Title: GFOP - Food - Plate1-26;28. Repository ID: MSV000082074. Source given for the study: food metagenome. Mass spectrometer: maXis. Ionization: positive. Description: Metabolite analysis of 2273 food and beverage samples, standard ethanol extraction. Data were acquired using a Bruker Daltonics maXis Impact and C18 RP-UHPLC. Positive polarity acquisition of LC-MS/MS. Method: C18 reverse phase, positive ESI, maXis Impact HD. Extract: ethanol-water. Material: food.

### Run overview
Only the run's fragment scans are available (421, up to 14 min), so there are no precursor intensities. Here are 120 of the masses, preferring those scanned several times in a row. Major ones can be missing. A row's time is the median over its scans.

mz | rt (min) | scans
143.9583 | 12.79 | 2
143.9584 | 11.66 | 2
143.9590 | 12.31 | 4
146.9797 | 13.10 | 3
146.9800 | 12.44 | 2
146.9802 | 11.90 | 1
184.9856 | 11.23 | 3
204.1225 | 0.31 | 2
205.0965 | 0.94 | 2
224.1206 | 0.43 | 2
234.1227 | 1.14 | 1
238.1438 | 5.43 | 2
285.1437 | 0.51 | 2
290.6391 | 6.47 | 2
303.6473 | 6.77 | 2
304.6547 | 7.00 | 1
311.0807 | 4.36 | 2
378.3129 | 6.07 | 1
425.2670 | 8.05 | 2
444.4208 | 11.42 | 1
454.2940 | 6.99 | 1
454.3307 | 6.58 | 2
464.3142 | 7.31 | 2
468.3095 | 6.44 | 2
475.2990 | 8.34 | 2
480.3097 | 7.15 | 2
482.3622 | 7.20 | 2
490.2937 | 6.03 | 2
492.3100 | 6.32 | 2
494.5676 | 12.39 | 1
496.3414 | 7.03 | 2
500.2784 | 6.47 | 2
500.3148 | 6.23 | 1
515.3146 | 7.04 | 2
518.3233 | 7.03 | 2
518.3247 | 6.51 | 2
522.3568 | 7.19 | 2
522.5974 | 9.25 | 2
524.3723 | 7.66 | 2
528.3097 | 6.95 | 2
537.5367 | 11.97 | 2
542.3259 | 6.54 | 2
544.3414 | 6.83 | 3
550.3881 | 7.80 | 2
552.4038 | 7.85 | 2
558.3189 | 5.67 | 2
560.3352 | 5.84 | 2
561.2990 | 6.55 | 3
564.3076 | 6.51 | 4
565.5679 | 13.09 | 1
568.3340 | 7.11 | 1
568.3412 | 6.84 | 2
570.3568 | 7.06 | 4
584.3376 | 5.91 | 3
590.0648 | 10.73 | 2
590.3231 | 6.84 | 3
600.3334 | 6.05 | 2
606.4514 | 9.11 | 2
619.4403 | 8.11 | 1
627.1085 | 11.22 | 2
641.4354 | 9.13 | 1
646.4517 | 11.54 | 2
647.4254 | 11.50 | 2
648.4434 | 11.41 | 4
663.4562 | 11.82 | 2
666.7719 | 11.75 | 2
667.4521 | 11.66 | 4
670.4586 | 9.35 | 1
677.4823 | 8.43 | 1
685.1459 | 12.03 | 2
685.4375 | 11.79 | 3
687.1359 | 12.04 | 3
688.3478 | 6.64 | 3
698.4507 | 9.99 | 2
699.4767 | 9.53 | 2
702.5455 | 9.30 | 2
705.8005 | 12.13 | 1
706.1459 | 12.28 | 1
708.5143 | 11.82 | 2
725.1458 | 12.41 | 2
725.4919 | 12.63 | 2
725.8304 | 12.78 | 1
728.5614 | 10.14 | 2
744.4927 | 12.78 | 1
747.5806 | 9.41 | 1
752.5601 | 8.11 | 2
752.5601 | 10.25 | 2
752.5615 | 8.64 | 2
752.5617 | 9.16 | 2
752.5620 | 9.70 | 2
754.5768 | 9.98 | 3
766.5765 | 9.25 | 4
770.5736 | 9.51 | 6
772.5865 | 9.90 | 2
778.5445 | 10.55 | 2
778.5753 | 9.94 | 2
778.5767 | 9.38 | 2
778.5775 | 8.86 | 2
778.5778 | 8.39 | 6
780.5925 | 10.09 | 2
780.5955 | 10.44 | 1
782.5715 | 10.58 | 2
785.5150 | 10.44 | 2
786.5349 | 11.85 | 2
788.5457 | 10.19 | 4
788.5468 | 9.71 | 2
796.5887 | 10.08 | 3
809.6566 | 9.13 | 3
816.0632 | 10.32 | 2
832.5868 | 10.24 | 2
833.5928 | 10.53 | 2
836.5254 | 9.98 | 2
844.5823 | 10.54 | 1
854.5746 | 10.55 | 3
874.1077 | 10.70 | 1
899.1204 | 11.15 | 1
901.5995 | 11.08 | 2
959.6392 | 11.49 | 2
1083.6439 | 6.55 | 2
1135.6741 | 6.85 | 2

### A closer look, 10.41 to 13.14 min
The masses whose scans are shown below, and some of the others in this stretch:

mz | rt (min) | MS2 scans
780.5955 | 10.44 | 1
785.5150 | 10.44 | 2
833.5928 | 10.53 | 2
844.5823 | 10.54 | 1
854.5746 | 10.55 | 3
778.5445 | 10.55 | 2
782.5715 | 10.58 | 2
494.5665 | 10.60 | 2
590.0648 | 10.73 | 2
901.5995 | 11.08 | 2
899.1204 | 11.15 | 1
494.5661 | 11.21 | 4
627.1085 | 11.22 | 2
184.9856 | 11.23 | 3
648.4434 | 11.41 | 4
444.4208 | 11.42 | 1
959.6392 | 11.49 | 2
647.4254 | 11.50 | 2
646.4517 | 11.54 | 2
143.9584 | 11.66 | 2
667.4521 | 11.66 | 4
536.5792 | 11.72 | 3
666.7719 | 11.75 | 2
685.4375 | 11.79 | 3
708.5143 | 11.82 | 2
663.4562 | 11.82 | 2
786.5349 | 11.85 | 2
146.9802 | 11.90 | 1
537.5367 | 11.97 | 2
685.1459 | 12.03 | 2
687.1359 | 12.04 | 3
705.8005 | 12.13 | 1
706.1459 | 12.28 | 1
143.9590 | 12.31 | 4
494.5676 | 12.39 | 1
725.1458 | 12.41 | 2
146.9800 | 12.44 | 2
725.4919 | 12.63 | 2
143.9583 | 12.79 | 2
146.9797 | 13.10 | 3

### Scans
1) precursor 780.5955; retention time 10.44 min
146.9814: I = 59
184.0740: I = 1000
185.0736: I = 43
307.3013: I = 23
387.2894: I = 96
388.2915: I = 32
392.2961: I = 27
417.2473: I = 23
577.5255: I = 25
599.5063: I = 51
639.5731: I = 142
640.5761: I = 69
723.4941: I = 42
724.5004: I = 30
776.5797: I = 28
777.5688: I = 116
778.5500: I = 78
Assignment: Ion formula probably C45H83NO7P+.
Assigned peaks: 387.2894 = C25H39O3+ | 639.5731 = C43H75O3+

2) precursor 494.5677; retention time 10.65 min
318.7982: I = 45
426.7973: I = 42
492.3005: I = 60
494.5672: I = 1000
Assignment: Ion formula probably C34H72N+.

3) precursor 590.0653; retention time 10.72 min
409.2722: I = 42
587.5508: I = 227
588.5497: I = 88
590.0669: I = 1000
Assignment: Likely inorganic or metal-containing ion.

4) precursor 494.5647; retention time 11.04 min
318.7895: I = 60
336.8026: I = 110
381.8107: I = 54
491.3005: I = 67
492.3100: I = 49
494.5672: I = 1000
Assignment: Ion formula probably C34H72N+. This scan alone may not settle the call.

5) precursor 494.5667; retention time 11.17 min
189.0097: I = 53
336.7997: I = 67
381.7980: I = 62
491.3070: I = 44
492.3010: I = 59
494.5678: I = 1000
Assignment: Ion formula probably C34H72N+.

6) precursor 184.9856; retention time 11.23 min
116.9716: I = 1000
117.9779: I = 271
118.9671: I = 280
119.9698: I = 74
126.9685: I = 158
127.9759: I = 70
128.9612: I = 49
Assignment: Likely inorganic or metal-containing ion.

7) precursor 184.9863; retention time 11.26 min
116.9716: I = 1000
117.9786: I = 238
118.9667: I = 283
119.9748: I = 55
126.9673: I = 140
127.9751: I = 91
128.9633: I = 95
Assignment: Likely inorganic or metal-containing ion.

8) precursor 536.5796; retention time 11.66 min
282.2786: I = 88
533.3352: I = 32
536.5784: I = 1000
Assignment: Ion formula probably C36H74NO+. This scan alone may not settle the call.
Structure candidates for C36H73NO [M+H]+, most likely first: N-octadecyloctadecanamide, CCCCCCCCCCCCCCCCCCNC(=O)CCCCCCCCCCCCCCCCC: 0.24 | none of these: 0.76
Assigned peaks: 282.2786 = C18H36NO+ | 536.5784 = C36H74NO+ (precursor)

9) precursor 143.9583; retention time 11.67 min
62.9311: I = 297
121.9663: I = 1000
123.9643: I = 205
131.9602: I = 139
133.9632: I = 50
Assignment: Likely inorganic or metal-containing ion.

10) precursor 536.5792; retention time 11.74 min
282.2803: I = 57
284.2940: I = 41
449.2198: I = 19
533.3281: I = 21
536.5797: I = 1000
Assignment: Ion formula probably C36H74NO+.
Structure candidates for C36H73NO [M+H]+, most likely first: N-octadecyloctadecanamide, CCCCCCCCCCCCCCCCCCNC(=O)CCCCCCCCCCCCCCCCC: 0.33 | none of these: 0.67
Assigned peaks: 282.2803 = C18H36NO+ | 284.2940 = C18H38NO+ | 536.5797 = C36H74NO+ (precursor)

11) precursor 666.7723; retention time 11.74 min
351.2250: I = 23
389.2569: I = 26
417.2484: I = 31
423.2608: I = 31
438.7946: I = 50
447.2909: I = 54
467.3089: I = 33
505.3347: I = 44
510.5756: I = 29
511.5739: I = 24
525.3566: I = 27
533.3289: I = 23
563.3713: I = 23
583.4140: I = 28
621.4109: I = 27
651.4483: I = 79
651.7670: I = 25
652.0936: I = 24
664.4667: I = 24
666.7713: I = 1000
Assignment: Likely inorganic or metal-containing ion. This scan alone may not settle the call.

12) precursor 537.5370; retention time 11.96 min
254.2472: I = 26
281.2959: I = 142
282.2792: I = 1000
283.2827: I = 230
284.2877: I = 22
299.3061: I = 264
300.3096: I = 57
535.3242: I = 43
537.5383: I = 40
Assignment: Tentatively N-[2-(hexadecanoylamino)ethyl]hexadecanamide, CCCCCCCCCCCCCCCC(=O)NCCNC(=O)CCCCCCCCCCCCCCC or a related isomer (C34H68N2O2, [M+H]+).
Assigned peaks: 281.2959 = C18H37N2+ | 282.2792 = C18H36NO+ | 299.3061 = C18H39N2O+ | 537.5383 = C34H69N2O2+ (precursor)

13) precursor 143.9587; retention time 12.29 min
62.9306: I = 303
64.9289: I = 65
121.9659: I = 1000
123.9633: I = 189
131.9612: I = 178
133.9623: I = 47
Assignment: Likely inorganic or metal-containing ion.

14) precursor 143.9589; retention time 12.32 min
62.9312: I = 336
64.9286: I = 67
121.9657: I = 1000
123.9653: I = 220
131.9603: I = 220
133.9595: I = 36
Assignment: Likely inorganic or metal-containing ion.

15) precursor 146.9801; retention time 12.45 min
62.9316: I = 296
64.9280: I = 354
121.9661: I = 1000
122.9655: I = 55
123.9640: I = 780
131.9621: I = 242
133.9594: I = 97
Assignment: Likely inorganic or metal-containing ion.

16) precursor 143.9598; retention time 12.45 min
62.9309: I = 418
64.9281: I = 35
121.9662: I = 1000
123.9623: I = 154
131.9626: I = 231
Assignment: Likely inorganic or metal-containing ion.

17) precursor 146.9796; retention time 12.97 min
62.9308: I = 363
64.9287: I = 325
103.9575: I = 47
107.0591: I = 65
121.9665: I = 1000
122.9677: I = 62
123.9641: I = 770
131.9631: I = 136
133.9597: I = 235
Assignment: Likely inorganic or metal-containing ion.

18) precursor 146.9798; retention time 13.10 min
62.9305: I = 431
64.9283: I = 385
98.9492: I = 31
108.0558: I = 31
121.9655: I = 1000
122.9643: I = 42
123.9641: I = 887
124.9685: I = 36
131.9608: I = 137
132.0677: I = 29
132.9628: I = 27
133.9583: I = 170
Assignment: Likely inorganic or metal-containing ion.

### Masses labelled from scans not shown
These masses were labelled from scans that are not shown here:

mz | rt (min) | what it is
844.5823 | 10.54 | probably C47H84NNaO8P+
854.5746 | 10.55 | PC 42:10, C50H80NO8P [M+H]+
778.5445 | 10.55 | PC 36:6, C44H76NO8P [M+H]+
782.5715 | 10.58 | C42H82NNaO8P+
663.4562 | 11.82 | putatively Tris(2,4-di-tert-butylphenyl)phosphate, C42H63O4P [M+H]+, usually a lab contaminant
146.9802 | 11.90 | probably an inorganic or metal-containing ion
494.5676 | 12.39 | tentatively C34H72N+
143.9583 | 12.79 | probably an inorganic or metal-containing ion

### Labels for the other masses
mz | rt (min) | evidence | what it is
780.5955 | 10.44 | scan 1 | tentatively C45H83NO7P+
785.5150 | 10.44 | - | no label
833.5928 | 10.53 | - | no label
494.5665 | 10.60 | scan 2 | tentatively C34H72N+
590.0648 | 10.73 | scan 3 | probably an inorganic or metal-containing ion
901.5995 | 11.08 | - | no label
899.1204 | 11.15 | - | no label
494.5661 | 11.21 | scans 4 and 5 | tentatively C34H72N+
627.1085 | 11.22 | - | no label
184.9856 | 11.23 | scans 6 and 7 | probably an inorganic or metal-containing ion
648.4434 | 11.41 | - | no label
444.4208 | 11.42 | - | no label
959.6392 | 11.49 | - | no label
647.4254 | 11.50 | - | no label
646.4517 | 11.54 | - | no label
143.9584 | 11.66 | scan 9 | probably an inorganic or metal-containing ion
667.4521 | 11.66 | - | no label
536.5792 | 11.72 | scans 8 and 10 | tentatively C36H74NO+
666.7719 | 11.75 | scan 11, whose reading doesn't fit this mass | no label
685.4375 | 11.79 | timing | probably [M+Na]+ of the molecule that gives 663.4562 (putatively Tris(2,4-di-tert-butylphenyl)phosphate), usually a lab contaminant
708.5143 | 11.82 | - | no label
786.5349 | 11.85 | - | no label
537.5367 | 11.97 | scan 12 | tentatively N-[2-(hexadecanoylamino)ethyl]hexadecanamide or an isomer, C34H68N2O2 [M+H]+, usually a lab contaminant
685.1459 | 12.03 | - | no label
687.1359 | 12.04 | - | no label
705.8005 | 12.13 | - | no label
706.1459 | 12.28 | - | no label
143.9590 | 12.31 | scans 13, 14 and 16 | probably an inorganic or metal-containing ion
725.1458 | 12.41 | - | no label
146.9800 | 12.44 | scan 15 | probably an inorganic or metal-containing ion
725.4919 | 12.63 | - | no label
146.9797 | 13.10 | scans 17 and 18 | probably an inorganic or metal-containing ion

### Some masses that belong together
- At 11.82 min, 2 masses probably come from one molecule, putatively Tris(2,4-di-tert-butylphenyl)phosphate (C42H63O4P), usually a lab contaminant: 663.4562 [M+H]+ and 685.4375 [M+Na]+.